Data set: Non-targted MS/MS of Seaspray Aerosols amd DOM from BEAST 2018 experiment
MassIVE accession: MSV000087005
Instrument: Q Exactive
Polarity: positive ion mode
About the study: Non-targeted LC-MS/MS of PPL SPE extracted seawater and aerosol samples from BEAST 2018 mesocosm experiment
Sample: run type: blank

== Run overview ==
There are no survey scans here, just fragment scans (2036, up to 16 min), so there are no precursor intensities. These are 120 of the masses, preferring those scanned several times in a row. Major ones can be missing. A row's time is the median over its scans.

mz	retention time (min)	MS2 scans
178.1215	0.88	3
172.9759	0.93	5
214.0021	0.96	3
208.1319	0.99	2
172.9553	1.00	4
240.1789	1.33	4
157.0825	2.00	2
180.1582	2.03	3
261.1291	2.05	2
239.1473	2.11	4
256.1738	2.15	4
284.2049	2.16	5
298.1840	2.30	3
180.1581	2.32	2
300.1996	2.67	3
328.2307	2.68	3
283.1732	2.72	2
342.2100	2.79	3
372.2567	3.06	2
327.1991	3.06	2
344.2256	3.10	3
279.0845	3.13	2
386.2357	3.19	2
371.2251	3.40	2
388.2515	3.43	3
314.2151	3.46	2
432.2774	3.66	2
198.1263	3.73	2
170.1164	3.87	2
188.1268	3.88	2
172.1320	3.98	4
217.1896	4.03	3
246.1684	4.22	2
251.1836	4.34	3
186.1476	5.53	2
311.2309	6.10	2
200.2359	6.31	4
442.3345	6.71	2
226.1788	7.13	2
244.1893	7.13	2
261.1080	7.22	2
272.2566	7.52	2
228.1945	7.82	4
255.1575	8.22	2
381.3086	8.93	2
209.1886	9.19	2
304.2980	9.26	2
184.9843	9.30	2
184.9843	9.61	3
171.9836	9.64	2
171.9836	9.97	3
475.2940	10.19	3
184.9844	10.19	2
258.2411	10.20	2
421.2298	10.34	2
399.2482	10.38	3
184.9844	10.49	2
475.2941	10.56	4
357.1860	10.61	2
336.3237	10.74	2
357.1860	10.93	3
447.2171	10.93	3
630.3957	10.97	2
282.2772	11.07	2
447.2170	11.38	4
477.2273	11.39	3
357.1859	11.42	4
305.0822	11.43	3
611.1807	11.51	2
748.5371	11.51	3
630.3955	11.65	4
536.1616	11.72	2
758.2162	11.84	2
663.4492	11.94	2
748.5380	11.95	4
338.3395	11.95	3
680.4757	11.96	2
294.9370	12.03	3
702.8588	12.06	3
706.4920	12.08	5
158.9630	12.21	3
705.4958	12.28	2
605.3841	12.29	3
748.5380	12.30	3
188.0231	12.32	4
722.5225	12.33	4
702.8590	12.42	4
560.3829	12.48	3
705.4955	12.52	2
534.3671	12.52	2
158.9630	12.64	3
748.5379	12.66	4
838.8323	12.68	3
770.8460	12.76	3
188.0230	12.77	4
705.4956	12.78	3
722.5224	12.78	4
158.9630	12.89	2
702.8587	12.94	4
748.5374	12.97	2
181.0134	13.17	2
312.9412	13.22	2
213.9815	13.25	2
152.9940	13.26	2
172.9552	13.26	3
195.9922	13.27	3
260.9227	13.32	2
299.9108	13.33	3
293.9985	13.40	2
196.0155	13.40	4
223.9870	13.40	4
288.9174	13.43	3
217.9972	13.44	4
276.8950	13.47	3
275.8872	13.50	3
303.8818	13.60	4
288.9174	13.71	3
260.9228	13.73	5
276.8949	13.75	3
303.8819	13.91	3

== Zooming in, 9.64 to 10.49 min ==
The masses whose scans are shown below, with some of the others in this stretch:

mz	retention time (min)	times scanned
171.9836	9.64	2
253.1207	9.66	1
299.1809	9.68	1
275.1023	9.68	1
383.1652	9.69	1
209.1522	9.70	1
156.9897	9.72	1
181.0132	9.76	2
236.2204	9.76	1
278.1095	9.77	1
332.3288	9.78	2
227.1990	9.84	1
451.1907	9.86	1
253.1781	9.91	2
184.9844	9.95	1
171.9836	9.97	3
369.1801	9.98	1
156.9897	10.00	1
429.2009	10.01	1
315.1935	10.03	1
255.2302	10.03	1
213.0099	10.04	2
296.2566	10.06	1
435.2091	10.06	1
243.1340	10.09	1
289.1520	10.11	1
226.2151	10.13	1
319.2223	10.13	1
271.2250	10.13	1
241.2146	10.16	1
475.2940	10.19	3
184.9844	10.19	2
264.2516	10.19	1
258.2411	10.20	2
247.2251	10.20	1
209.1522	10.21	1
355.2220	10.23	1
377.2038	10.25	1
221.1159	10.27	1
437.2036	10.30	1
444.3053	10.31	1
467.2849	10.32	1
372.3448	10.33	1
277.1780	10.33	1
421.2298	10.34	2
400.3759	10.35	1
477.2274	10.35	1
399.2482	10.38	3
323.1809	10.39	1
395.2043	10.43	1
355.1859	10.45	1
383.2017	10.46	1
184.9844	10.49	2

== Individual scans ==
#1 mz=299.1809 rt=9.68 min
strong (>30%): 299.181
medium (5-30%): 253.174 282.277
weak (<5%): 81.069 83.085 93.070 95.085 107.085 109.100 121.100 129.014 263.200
Ion formula C14H28NaO5+; adduct and structure open. Another ion of the same compound would help confirm this.

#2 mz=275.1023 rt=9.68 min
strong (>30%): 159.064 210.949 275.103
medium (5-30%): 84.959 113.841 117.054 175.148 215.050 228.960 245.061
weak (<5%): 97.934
Ion formula C17H16NaO2+; adduct and structure open. Another ion of the same compound would help confirm this. Much of the strong signal is not assigned to this ion.

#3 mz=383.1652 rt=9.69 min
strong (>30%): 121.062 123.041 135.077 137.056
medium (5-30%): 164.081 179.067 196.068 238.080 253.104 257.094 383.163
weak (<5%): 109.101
Tentative formulas, best first: C17H28NaO8+ 0.71. If right, neutral C17H28O8, [M+Na]+. Assuming C17H28NaO8+: fragments: 137.056 C6H10NaO2+, 121.062 C6H10NaO+.

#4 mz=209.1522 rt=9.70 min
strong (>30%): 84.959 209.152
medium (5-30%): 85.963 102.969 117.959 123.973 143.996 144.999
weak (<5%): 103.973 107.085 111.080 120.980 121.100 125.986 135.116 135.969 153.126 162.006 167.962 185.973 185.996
Tentative composition C13H21O2+. The call may need more than this one scan.

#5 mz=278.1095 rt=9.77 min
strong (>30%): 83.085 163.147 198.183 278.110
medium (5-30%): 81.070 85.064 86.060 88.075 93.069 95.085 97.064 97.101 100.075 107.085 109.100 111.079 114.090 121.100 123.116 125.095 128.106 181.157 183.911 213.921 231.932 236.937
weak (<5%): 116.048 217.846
Assigned product ions: 198.183 C12H24NO+, 114.090 C6H12NO+, 97.101 C7H13+, 95.085 C7H11+, 83.085 C6H11+, 81.070 C6H9+. Tentative composition C12H25BrNO+.
Ranked candidates for C12H24BrNO [M+H]+:
0.37 12-bromododecanamide, NC(=O)CCCCCCCCCCCBr
0.63 something else

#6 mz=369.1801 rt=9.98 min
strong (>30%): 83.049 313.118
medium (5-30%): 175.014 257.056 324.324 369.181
Precursor loses C4H8 to 313.118. Fragment formulas: 313.118 C15H22O5P+, 83.049 C5H7O+. Tentative composition C19H30O5P+.
Ranked candidates for C19H29O5P [M+H]+:
0.14 CC(C)(C)c1ccc(OP2(=O)OCC3(COC3)CO2)c(C(C)(C)C)c1 (in silico)
0.86 something else

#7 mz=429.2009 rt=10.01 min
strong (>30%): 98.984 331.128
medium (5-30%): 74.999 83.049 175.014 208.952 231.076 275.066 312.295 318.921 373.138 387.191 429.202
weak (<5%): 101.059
Precursor loses C2H2O to 387.191, C4H8 to 373.138. Tentative formulas, best first: C21H34O7P+ 0.73; C26H30NaO4+ 0.08. If right, neutral C21H33O7P, [M+H]+. Assuming C21H34O7P+: assigned product ions: 373.138 C17H26O7P+, 331.128 C15H24O6P+, 175.014 C6H8O4P+, 98.984 H4O4P+.

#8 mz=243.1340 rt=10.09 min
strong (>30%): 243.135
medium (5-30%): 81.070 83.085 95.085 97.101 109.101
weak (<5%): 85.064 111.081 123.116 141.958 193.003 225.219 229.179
Tentative formulas, best first: C14H20NaO2+ 0.15.

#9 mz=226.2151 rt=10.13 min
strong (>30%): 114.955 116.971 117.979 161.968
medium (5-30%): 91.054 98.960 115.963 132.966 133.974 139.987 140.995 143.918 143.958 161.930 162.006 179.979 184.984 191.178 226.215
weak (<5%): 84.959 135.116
Tentative composition C14H28NO+. The call may need more than this one scan. Much of the strong signal is not assigned to this ion.

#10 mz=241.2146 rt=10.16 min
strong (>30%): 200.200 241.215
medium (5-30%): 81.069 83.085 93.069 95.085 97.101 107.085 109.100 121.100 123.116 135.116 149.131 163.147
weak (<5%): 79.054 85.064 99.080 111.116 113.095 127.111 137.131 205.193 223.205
Assigned product ions: 109.100 C8H13+, 95.085 C7H11+, 81.069 C6H9+. Likely formula C15H28O2 ([M+H]+, ion C15H29O2+).

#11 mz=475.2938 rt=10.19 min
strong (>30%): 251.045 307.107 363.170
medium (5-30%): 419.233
Precursor loses C4H8 to 419.233. Assigned product ions: 419.233 C24H36O4P+, 363.170 C20H28O4P+, 307.107 C16H20O4P+, 251.045 C12H12O4P+. Tentatively bis(2,4-ditert-butylphenyl) hydrogen phosphate, CC(C)(C)c1ccc(OP(=O)(O)Oc2ccc(C(C)(C)C)cc2C(C)(C)C)c(C(C)(C)C)c1 (C28H43O4P, [M+H]+).
Ranked candidates for C28H43O4P [M+H]+:
0.59 bis(2,4-ditert-butylphenyl) hydrogen phosphate, CC(C)(C)c1ccc(OP(=O)(O)Oc2ccc(C(C)(C)C)cc2C(C)(C)C)c(C(C)(C)C)c1
0.41 something else

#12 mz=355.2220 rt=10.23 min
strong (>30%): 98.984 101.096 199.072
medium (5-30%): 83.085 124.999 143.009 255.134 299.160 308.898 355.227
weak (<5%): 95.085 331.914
Peaks explained: 255.134 C10H24O5P+, 199.072 C6H16O5P+, 143.009 C2H8O5P+, 101.096 C6H13O+, 98.984 H4O4P+, 83.085 C6H11+. Likely formula C16H35O6P ([M+H]+, ion C16H36O6P+). Class: Organic phosphoric acids and derivatives.
Ranked candidates for C16H35O6P [M+H]+:
0.22 CCCCOCCOP(=O)(OCCCC)OCCOCCCC (in silico)
0.78 something else

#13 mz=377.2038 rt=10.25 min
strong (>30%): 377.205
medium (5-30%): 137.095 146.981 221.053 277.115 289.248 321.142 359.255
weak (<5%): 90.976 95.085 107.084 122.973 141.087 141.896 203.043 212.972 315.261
Elutes with scan 12, and together they fit one molecule, C16H35O6P, as [M+H]+ there and [M+Na]+ here. So this ion is probably C16H35NaO6P+.
Ranked candidates for C16H35O6P [M+Na]+:
0.13 CCCCOCCOP(=O)(OCCCC)OCCOCCCC (in silico)
0.87 something else

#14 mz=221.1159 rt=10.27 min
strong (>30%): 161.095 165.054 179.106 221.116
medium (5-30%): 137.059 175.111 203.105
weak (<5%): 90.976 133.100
Fragment formulas: 179.106 C11H15O2+, 165.054 C9H9O3+, 161.095 C11H13O+. Ion formula C13H17O3+; adduct and structure open.

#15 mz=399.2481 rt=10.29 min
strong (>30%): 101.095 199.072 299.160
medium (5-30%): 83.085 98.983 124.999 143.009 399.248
Assigned product ions: 299.160 C12H28O6P+, 199.072 C6H16O5P+, 101.095 C6H13O+, 83.085 C6H11+. Tri(butoxyethyl)phosphate, C18H39O7P, [M+H]+, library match (level 2). SMILES CCCCOCCOP(=O)(OCCOCCCC)OCCOCCCC. Class: Organic phosphoric acids and derivatives.

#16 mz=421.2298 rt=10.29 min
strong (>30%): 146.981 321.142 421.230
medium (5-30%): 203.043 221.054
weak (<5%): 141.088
Comes out with scan 15, and the two masses fit one molecule, C18H39O7P, as [M+H]+ there and [M+Na]+ here. The ion is then C18H39NaO7P+.
Ranked candidates for C18H39O7P [M+Na]+:
0.17 Tri(butoxyethyl)phosphate, CCCCOCCOP(=O)(OCCOCCCC)OCCOCCCC
0.83 something else

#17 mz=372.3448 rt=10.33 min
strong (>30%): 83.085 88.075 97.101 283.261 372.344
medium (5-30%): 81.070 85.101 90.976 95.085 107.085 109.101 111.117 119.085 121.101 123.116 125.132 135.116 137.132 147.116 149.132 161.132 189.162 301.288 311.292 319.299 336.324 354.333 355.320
Fragment formulas: 283.261 C18H35O2+, 88.075 C4H10NO+. Ion formula C22H46NO3+; adduct and structure open.

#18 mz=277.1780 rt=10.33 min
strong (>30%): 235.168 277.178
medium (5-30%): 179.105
Precursor loses C2H2O to 235.168. Fragment formulas: 235.168 C15H23O2+, 179.105 C11H15O2+. Likely formula C17H24O3 ([M+H]+, ion C17H25O3+).
Ranked candidates for C17H24O3 [M+H]+:
0.09 (3,6-ditert-butyl-2-formylphenyl) acetate, CC(=O)Oc1c(C(C)(C)C)ccc(C(C)(C)C)c1C=O
0.04 (2,6-ditert-butyl-4-formylphenyl) acetate, CC(=O)Oc1c(C(C)(C)C)cc(C=O)cc1C(C)(C)C
0.03 CC(=O)OC=C1C=C(C(C)(C)C)C(=O)C(C(C)(C)C)=C1
0.84 something else

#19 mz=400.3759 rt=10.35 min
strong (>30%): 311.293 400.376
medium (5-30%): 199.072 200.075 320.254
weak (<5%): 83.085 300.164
Assigned ions: 311.293 C20H39O2+, 83.085 C6H11+. [M]+ of C24H50NO3; a weak lead is 2-hydroxyethyl-dimethyl-(2-octadecanoyloxyethyl)azanium, CCCCCCCCCCCCCCCCCC(=O)OCC[N+](C)(C)CCO or something close to it.

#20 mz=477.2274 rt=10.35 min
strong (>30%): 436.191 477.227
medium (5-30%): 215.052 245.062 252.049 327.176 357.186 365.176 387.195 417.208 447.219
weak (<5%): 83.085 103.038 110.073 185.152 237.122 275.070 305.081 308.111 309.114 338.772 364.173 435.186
Assigned product ions: 447.219 C19H36NaO10+, 327.176 C15H28NaO6+. Tentative composition C20H38NaO11+.

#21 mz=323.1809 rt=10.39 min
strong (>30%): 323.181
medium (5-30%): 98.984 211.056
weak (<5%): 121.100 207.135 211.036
Tentative formulas, best first: C16H28NaO5+ 0.21.

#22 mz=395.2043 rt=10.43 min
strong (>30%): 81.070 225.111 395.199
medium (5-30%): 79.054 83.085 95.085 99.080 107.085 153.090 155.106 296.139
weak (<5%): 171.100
Fragments: 225.111 C12H17O4+, 99.080 C6H11O+, 83.085 C6H11+, 81.070 C6H9+. Level 4: C21H31O7+.

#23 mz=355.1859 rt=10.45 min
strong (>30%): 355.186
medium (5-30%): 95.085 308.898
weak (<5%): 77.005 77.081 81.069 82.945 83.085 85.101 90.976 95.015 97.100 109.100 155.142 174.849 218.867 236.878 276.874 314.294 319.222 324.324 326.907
Tentative composition C20H28NaO4+. Another ion of the same compound would help confirm this.

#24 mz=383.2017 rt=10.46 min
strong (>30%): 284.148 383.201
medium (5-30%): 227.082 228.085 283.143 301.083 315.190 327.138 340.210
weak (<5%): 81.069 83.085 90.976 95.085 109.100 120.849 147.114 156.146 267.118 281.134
Fragment formulas: 281.134 C13H22NaO5+, 109.100 C8H13+. Tentative composition C18H32NaO7+. Much of the strong signal is not assigned to this ion.

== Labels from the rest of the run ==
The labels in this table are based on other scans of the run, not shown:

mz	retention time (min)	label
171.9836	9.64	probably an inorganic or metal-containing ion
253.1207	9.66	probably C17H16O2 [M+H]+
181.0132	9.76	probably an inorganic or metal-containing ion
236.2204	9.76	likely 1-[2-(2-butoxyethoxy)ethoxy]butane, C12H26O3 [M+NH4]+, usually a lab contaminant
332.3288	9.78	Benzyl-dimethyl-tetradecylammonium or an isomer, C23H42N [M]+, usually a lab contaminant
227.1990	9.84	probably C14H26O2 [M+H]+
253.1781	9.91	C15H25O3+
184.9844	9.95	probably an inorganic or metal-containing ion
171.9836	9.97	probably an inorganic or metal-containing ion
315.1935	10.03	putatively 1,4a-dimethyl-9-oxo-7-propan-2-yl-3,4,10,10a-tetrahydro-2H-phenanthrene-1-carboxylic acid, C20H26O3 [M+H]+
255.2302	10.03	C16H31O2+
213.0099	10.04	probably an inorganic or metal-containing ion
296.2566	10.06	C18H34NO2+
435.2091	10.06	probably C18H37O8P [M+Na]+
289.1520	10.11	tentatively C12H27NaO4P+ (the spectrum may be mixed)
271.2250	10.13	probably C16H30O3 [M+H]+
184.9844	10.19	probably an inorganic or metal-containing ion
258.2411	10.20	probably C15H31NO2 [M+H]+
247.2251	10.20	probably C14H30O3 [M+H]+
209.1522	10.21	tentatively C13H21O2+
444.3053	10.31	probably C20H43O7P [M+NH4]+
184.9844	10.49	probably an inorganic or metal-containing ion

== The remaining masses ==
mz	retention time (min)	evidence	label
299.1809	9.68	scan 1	probably C14H28NaO5+
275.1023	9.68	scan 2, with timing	probably [M+Na]+ of the molecule that gives 253.1207 (C17H16O2)
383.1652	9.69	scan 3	unknown
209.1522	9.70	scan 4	tentatively C13H21O2+
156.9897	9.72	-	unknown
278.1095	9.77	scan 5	tentatively C12H25BrNO+
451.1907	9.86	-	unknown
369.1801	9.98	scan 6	tentatively C19H30O5P+
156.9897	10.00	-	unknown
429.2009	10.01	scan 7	unknown
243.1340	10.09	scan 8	unknown
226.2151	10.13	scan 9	tentatively C14H28NO+ (the spectrum may be mixed)
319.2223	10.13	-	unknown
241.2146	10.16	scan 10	probably C15H28O2 [M+H]+
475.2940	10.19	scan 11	tentatively bis(2,4-ditert-butylphenyl) hydrogen phosphate, C28H43O4P [M+H]+, usually a lab contaminant
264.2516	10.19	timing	probably [M+NH4]+ of the molecule that gives 247.2251 (C14H30O3)
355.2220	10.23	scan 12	probably C16H35O6P [M+H]+
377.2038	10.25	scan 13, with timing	probably [M+Na]+ of the molecule that gives 355.2220 (C16H35O6P)
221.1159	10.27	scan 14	C13H17O3+
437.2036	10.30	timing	probably [M+K]+ of the molecule that gives 399.2482 (putatively Tri(butoxyethyl)phosphate), usually a lab contaminant
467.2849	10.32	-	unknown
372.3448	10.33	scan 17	C22H46NO3+
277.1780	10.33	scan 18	probably C17H24O3 [M+H]+
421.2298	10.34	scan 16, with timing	probably [M+Na]+ of the molecule that gives 399.2482 (putatively Tri(butoxyethyl)phosphate), usually a lab contaminant
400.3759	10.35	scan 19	tentatively 2-hydroxyethyl-dimethyl-(2-octadecanoyloxyethyl)azanium or an isomer, C24H50NO3 [M]+, usually a lab contaminant
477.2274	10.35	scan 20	tentatively C20H38NaO11+
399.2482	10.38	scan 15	putatively Tri(butoxyethyl)phosphate, C18H39O7P [M+H]+, usually a lab contaminant
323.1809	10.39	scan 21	unknown
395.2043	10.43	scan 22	C21H31O7+
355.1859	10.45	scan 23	tentatively C20H28NaO4+
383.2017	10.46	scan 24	tentatively C18H32NaO7+ (the spectrum may be mixed)

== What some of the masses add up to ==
- At 9.66 min, 2 masses probably come from one molecule, C17H16O2: 253.1207 [M+H]+ and 275.1023 [M+Na]+.
- At 10.20 min, 2 masses probably come from one molecule, C14H30O3: 247.2251 [M+H]+ and 264.2516 [M+NH4]+.
- At 10.23 min, 2 masses probably come from one molecule, C16H35O6P: 355.2220 [M+H]+ and 377.2038 [M+Na]+.
- At 10.38 min, 3 masses probably come from one molecule, putatively Tri(butoxyethyl)phosphate (C18H39O7P), usually a lab contaminant: 399.2482 [M+H]+, 421.2298 [M+Na]+ and 437.2036 [M+K]+.